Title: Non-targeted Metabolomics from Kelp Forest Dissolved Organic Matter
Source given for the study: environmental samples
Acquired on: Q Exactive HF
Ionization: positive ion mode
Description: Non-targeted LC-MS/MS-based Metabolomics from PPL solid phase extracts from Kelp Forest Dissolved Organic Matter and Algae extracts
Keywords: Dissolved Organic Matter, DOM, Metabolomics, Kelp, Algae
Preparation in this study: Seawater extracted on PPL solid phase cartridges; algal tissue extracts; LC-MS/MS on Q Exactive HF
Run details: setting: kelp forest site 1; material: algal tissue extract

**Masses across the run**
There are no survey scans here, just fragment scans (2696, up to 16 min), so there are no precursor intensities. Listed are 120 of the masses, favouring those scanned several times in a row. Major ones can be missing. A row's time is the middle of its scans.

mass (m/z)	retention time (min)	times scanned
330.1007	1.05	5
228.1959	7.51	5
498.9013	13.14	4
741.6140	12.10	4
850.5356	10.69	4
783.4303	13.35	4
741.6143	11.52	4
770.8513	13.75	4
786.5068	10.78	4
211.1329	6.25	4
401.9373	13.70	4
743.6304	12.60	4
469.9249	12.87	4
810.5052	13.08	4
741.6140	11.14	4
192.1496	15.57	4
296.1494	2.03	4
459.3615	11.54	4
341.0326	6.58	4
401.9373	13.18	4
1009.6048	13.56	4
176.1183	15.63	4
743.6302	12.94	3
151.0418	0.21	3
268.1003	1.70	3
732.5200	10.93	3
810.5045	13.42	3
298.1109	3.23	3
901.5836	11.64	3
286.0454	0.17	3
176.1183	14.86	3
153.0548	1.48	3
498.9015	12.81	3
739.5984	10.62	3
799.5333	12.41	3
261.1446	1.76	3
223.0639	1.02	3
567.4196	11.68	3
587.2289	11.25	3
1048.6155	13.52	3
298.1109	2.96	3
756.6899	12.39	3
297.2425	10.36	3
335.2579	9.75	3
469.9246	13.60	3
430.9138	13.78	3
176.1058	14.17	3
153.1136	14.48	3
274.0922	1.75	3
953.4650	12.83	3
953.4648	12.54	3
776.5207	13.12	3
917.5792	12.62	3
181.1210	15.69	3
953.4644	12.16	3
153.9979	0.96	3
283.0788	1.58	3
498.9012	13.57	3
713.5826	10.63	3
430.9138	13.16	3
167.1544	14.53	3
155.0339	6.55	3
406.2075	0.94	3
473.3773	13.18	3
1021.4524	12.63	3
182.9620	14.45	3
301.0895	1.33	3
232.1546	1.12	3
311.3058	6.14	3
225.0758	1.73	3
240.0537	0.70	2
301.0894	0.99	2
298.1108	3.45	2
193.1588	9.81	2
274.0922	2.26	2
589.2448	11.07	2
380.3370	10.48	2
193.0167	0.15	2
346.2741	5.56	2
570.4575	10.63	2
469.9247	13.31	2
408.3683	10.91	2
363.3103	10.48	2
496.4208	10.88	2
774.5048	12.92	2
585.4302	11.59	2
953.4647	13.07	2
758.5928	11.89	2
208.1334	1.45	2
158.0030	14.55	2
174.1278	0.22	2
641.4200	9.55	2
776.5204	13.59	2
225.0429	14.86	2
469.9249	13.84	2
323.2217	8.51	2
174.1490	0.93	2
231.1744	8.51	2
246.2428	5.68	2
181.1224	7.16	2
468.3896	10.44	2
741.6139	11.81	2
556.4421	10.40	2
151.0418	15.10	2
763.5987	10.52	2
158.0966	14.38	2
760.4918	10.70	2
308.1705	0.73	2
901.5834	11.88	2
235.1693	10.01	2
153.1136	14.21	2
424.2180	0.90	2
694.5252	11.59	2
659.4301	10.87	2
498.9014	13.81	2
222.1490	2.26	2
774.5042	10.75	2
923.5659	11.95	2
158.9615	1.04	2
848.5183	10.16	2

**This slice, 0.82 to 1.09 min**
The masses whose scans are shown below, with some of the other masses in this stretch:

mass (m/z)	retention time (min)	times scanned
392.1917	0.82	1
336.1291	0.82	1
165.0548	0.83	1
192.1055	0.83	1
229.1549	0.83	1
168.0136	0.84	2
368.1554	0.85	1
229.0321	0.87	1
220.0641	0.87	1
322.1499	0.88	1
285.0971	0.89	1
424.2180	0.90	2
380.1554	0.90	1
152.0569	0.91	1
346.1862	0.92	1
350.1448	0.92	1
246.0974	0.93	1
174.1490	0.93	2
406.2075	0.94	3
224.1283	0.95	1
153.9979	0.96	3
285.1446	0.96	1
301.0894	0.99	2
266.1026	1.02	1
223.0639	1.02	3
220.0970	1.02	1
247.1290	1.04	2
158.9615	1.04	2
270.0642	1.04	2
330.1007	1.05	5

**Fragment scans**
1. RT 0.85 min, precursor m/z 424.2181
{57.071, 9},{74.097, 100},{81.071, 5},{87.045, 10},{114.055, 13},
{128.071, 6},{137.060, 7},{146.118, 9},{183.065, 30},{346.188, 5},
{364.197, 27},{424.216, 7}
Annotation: Formula only (level 4): ion C18H34NO10+; adduct uncertain.
Assigned peaks:
- 57.071: C4H9+
- 74.097: C4H12N+
- 81.071: C6H9+
- 87.045: C4H7O2+
- 114.055: C5H8NO2+
- 128.071: C6H10NO2+
- 137.060: C8H9O2+
- 146.118: C7H16NO2+
- 183.065: C9H11O4+
- 346.188: C16H28NO7+ loss of C2H6O3
- 364.197: C16H30NO8+ loss of C2H4O2
- 424.216: precursor

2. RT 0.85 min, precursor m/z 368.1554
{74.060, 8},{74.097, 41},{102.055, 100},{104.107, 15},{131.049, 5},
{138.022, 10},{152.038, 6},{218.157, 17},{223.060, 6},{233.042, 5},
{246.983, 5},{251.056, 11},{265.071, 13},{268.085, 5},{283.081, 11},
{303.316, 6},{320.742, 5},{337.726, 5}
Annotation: Composition C14H26NO10+; not identified further. This ion alone may not settle the call.
Assigned peaks:
- 74.060: C3H8NO+
- 74.097: C4H12N+
- 102.055: C4H8NO2+
- 104.107: C5H14NO+
- 131.049: C9H7O+
- 223.060: C11H11O5+
- 251.056: C12H11O6+
- 265.071: C13H13O6+
- 283.081: C13H15O7+

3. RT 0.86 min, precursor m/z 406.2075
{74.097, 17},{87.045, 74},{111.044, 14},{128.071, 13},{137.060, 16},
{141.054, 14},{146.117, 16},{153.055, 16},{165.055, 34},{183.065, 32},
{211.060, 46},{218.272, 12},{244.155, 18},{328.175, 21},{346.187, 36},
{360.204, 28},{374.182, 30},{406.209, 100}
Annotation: Ion formula probably C18H32NO9+.
Assigned peaks:
- 74.097: C4H12N+
- 87.045: C4H7O2+
- 111.044: C6H7O2+
- 128.071: C6H10NO2+
- 137.060: C8H9O2+
- 141.054: C7H9O3+
- 146.117: C7H16NO2+
- 153.055: C8H9O3+
- 165.055: C9H9O3+
- 183.065: C9H11O4+
- 244.155: C12H22NO4+ loss of C6H10O5
- 346.187: C16H28NO7+ loss of C2H4O2
- 360.204: C17H30NO7+ loss of CH2O2
- 374.182: C17H28NO8+ loss of CH4O
- 406.209: precursor

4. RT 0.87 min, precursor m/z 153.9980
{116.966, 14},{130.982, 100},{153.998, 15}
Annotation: Reads as inorganic or metal-containing ion.

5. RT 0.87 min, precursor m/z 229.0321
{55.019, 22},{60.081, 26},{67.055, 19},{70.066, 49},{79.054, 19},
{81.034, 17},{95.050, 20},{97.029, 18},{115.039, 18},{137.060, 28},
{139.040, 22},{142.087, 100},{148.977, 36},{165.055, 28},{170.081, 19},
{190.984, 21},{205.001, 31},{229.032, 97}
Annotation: By mass alone: 115.039 C5H7O3+, 97.029 C5H5O2+, 55.019 C3H3O+. Formula: undetermined. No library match.

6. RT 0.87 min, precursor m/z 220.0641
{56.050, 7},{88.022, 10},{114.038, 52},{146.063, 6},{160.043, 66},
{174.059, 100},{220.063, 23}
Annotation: Ion C8H14NO4S+, likely [M+H]+ of C8H13NO4S; structure open. Class: Carboxylic acids and derivatives.
Assigned peaks:
- 56.050: C3H6N+ loss of C5H8O4S
- 88.022: C3H6NS+ loss of C5H8O4
- 114.038: C5H8NS+ loss of C3H6O4
- 146.063: C6H12NOS+ loss of C2H2O3
- 160.043: C6H10NO2S+ loss of C2H4O2
- 174.059: C7H12NO2S+ loss of CH2O2
- 220.063: precursor
Structure candidates for C8H13NO4S [M+H]+, most likely first:
- COC(=O)C(C)N1CSCC1C(=O)O (in silico), p=0.16
- other, p=0.84

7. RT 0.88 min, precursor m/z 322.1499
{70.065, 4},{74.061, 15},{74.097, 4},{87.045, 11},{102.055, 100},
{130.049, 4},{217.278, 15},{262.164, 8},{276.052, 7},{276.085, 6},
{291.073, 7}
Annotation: Ion formula probably C13H24NO8+.
Assigned peaks:
- 70.065: C4H8N+
- 74.061: C3H8NO+
- 74.097: C4H12N+
- 87.045: C4H7O2+
- 102.055: C4H8NO2+
- 130.049: C5H8NO3+ loss of C8H16O5
Structure candidates for C13H23NO8 [M+H]+, most likely first:
- COOCCC(CC(=O)OC)N(CC(=O)OC)CC(=O)OC, p=0.13
- other, p=0.87

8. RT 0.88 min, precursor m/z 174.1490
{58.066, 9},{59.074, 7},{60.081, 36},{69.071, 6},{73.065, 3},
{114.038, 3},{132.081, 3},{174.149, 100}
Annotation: Composition C9H20NO2+; not identified further. Class: Carboxylic acids and derivatives.
Assigned peaks:
- 58.066: C3H8N+ loss of C6H12O2
- 60.081: C3H10N+ loss of C6H10O2
- 69.071: C5H9+ loss of C4H11NO2
- 73.065: C4H9O+ loss of C5H11NO
- 174.149: precursor
Structure candidates for C9H19NO2 [M+H]+, most likely first:
- 3-methyl-2-(trimethylammonio)pentanoate, CCC(C)C(C(=O)[O-])[N+](C)(C)C, p=0.10
- [(1S)-1-carboxy-3-methylbutyl]-trimethylazanium, CC(C)CC(C(=O)[O-])[N+](C)(C)C, p=0.03
- other, p=0.87

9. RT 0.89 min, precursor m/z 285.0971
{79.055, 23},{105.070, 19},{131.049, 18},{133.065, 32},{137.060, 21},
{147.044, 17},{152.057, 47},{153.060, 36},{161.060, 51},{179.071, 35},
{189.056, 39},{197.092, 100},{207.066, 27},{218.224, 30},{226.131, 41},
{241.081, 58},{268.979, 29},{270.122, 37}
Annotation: Ion formula probably C13H17O7+.
Assigned peaks:
- 79.055: C6H7+
- 105.070: C8H9+ loss of C5H8O7
- 131.049: C9H7O+ loss of C4H10O6
- 133.065: C9H9O+ loss of C4H8O6
- 137.060: C8H9O2+ loss of C5H8O5
- 147.044: C9H7O2+ loss of C4H10O5
- 161.060: C10H9O2+ loss of C3H8O5
- 179.071: C10H11O3+ loss of C3H6O4
- 189.056: C11H9O3+
- 207.066: C11H11O4+ loss of C2H6O3
Structure candidates for C13H16O7 [M+H]+, most likely first:
- Phellinusfuran a, COC1OC(C(O)CO)C(=Cc2ccc(CO)o2)C1=O, p=0.07
- COC(=O)CC(O)C(O)c1cc(OC)cc(C(=O)O)c1, p=0.04
- COC(=O)CC(O)C(O)c1ccc(C(=O)O)c(OC)c1, p=0.04
- COC(=O)CC(O)C(O)c1cccc(C(=O)O)c1OC, p=0.04
- COC(=O)CC(O)C(O)c1ccc(OC)c(C(=O)O)c1, p=0.04
- other, p=0.77

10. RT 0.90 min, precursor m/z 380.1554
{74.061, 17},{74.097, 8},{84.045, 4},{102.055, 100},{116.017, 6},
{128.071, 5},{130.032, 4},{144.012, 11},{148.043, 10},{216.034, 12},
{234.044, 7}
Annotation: Ion formula probably C15H26NO10+.
Assigned peaks:
- 74.061: C3H8NO+
- 74.097: C4H12N+
- 84.045: C4H6NO+
- 102.055: C4H8NO2+
- 128.071: C6H10NO2+

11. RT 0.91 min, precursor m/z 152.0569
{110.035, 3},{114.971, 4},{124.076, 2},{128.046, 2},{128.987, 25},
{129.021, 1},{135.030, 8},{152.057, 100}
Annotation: Composition C5H6N5O+; not identified further.

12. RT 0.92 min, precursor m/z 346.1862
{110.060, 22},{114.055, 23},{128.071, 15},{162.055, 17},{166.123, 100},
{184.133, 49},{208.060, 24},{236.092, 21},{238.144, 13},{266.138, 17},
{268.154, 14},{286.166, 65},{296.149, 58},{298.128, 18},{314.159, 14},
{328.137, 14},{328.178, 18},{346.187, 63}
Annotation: Ion C16H28NO7+, likely [M+H]+ of C16H27NO7; structure open.
Assigned peaks:
- 110.060: C6H8NO+
- 114.055: C5H8NO2+
- 128.071: C6H10NO2+
- 162.055: C9H8NO2+
- 166.123: C10H16NO+ loss of C6H12O6
- 184.133: C10H18NO2+ loss of C6H10O5
- 238.144: C13H20NO3+ loss of C3H8O4
- 286.166: C14H24NO5+ loss of C2H4O2
- 346.187: precursor

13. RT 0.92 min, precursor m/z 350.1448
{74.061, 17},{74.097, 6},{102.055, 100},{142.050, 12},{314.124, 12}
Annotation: Composition C14H24NO9+; not identified further. Class: Carboxylic acids and derivatives.
Assigned peaks:
- 74.061: C3H8NO+
- 74.097: C4H12N+
- 102.055: C4H8NO2+
- 142.050: C6H8NO3+
- 314.124: C14H20NO7+ loss of 2 H2O

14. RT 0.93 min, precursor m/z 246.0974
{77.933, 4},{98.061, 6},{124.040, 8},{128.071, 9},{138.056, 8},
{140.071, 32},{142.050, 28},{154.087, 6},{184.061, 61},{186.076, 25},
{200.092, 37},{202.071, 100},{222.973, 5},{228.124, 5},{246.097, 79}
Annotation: Ion C10H16NO6+, likely [M+H]+ of C10H15NO6; structure open. Class: Carboxylic acids and derivatives.
Assigned peaks:
- 98.061: C5H8NO+ loss of C5H8O5
- 124.040: C6H6NO2+ loss of C4H10O4
- 128.071: C6H10NO2+ loss of C4H6O4
- 138.056: C7H8NO2+ loss of C3H8O4
- 140.071: C7H10NO2+ loss of C3H6O4
- 142.050: C6H8NO3+ loss of C4H8O3
- 154.087: C8H12NO2+ loss of C2H4O4
- 184.061: C8H10NO4+ loss of C2H6O2
- 186.076: C8H12NO4+ loss of C2H4O2
- 200.092: C9H14NO4+ loss of CH2O2
- 202.071: C8H12NO5+ loss of C2H4O
- 246.097: precursor
Structure candidates for C10H15NO6 [M+H]+, most likely first:
- O=C(O)CCC(C(=O)O)N1CCCC1C(=O)O, p=0.17
- CC(O)C(NC(=O)CC=CCC(=O)O)C(=O)O (in silico), p=0.11
- other, p=0.72

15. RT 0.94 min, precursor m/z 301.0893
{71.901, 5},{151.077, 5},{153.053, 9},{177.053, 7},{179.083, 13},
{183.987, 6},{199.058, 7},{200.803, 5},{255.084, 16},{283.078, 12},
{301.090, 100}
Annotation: Ion formula probably C11H18NaO8+.
Assigned peaks:
- 151.077: C9H11O2+
- 153.053: C6H10NaO3+ loss of C5H8O5
- 177.053: C8H10NaO3+ loss of C3H8O5
- 199.058: C7H12NaO5+ loss of C4H6O3
- 255.084: C10H16NaO6+ loss of CH2O2
- 301.090: precursor

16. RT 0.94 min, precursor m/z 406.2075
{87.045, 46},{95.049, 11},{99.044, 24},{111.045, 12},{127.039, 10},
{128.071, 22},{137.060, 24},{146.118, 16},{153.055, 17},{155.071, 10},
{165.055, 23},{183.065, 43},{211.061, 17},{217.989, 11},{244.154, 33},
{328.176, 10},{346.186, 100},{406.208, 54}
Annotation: Ion formula probably C18H32NO9+.
Assigned peaks:
- 87.045: C4H7O2+
- 95.049: C6H7O+
- 99.044: C5H7O2+
- 111.045: C6H7O2+
- 127.039: C6H7O3+
- 128.071: C6H10NO2+
- 137.060: C8H9O2+
- 146.118: C7H16NO2+
- 153.055: C8H9O3+
- 155.071: C8H11O3+
- 165.055: C9H9O3+
- 183.065: C9H11O4+
- 211.061: C10H11O5+
- 328.176: C16H26NO6+ loss of C2H6O3
- 406.208: precursor

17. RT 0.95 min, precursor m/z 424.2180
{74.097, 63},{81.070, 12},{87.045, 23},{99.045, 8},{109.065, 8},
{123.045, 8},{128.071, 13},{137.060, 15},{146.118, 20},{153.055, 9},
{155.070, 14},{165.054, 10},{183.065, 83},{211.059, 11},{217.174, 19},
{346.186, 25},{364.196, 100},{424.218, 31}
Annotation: By mass alone: 153.055 C8H9O3+, 146.118 C7H16NO2+, 128.071 C6H10NO2+, 123.045 C7H7O2+, 109.065 C7H9O+, 99.045 C5H7O2+, 87.045 C4H7O2+, 81.070 C6H9+, 74.097 C4H12N+. Formula: undetermined. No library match.

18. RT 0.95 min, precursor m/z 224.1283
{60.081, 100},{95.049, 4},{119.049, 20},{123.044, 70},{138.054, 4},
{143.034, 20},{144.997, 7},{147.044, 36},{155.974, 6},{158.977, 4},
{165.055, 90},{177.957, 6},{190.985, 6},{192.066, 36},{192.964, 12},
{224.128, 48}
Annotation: Ion formula probably C12H18NO3+. This ion alone may not settle the call.
Assigned peaks:
- 60.081: C3H10N+ loss of C9H8O3
- 95.049: C6H7O+ loss of C6H11NO2
- 119.049: C8H7O+ loss of C4H11NO2
- 123.044: C7H7O2+ loss of C5H11NO
- 147.044: C9H7O2+
- 165.055: C9H9O3+ loss of C3H9N
- 224.128: precursor

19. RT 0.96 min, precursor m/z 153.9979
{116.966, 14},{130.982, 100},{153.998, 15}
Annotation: Reads as inorganic or metal-containing ion.

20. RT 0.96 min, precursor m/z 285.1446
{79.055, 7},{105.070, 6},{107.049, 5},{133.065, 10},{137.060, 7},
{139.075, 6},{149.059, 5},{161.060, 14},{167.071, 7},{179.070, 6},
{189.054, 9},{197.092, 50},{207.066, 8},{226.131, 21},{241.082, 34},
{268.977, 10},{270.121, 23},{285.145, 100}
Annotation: Ion C13H21N2O5+, likely [M+H]+ of C13H20N2O5; structure open.
Assigned peaks:
- 79.055: C6H7+
- 105.070: C8H9+ loss of C5H12N2O5
- 107.049: C7H7O+ loss of C6H14N2O4
- 133.065: C9H9O+ loss of C4H12N2O4
- 137.060: C8H9O2+ loss of C5H12N2O3
- 139.075: C8H11O2+ loss of C5H10N2O3
- 161.060: C10H9O2+
- 167.071: C9H11O3+ loss of C4H10N2O2
- 179.070: C10H11O3+ loss of C3H10N2O2
- 189.054: C11H9O3+
- 197.092: C9H13N2O3+ loss of C4H8O2
- 207.066: C11H11O4+
- 226.131: C11H18N2O3+•
- 241.082: C10H13N2O5+ loss of C3H8
- 270.121: C12H18N2O5+•
- 285.145: precursor
Structure candidates for C13H20N2O5 [M+H]+, most likely first:
- Palythene, CC=CNC1=C(OC)C(=NCC(=O)O)CC(O)(CO)C1, p=0.07
- CCC=NC1=C(OC)C(=NCC(=O)O)CC(O)(CO)C1, p=0.05
- other, p=0.88

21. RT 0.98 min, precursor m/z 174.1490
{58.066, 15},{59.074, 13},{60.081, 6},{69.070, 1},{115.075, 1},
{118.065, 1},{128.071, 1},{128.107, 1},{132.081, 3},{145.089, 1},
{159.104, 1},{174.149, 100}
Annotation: Ion C9H20NO2+, likely [M+H]+ of C9H19NO2; structure open. Class: Carboxylic acids and derivatives.
Assigned peaks:
- 58.066: C3H8N+ loss of C6H12O2
- 60.081: C3H10N+ loss of C6H10O2
- 69.070: C5H9+ loss of C4H11NO2
- 115.075: C6H11O2+ loss of C3H9N
- 128.107: C7H14NO+ loss of C2H6O
- 174.149: precursor
Structure candidates for C9H19NO2 [M+H]+, most likely first:
- [(1S)-1-carboxy-3-methylbutyl]-trimethylazanium, CC(C)CC(C(=O)[O-])[N+](C)(C)C, p=0.25
- 1-carboxypentyl(trimethyl)azanium, CCCCC(C(=O)[O-])[N+](C)(C)C (in silico), p=0.03
- other, p=0.72

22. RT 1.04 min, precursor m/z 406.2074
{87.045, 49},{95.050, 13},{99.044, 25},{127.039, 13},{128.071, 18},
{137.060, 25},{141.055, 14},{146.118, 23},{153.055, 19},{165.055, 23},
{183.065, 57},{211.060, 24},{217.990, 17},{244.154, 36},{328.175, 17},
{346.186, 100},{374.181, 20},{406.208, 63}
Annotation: Ion formula probably C18H32NO9+.
Assigned peaks:
- 87.045: C4H7O2+
- 95.050: C6H7O+
- 99.044: C5H7O2+
- 127.039: C6H7O3+
- 128.071: C6H10NO2+
- 137.060: C8H9O2+
- 141.055: C7H9O3+
- 146.118: C7H16NO2+
- 153.055: C8H9O3+
- 165.055: C9H9O3+
- 183.065: C9H11O4+
- 211.060: C10H11O5+
- 244.154: C12H22NO4+ loss of C6H10O5
- 406.208: precursor

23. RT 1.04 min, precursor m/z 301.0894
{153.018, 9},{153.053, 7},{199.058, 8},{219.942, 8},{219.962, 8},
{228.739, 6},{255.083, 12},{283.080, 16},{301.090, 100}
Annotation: Tentatively 2-(2-phenylsulfanyl-5-propanoylphenyl)acetic acid, CCC(=O)c1ccc(Sc2ccccc2)c(CC(=O)O)c1 (C17H16O3S, [M+H]+).

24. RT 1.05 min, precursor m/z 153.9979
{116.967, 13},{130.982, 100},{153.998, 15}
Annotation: Reads as inorganic or metal-containing ion.

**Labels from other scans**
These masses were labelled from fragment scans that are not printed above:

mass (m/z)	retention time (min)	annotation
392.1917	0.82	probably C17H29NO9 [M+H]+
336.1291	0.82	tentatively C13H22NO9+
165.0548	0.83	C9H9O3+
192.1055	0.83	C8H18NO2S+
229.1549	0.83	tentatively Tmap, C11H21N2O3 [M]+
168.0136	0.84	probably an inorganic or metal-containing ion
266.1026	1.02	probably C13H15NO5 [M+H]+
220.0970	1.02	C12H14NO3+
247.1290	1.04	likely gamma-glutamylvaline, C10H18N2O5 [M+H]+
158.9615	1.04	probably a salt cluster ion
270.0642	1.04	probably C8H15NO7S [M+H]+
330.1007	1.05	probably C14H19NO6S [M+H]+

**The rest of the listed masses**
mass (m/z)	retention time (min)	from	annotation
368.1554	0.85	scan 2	probably C14H26NO10+
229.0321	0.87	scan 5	no label
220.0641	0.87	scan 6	probably C8H13NO4S [M+H]+
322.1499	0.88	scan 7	tentatively C13H24NO8+
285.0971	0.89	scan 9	tentatively C13H17O7+
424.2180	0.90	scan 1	C18H34NO10+
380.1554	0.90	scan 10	tentatively C15H26NO10+
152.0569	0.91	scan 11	probably C5H6N5O+
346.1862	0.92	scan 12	probably C16H27NO7 [M+H]+
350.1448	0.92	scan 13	C14H24NO9+
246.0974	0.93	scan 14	probably C10H15NO6 [M+H]+
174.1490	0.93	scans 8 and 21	probably C9H19NO2 [M+H]+
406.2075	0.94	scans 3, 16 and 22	tentatively C18H32NO9+
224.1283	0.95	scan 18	tentatively C12H18NO3+
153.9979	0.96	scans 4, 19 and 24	probably an inorganic or metal-containing ion
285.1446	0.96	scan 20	probably C13H20N2O5 [M+H]+
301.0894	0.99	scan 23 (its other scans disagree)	tentatively 2-(2-phenylsulfanyl-5-propanoylphenyl)acetic acid, C17H16O3S [M+H]+
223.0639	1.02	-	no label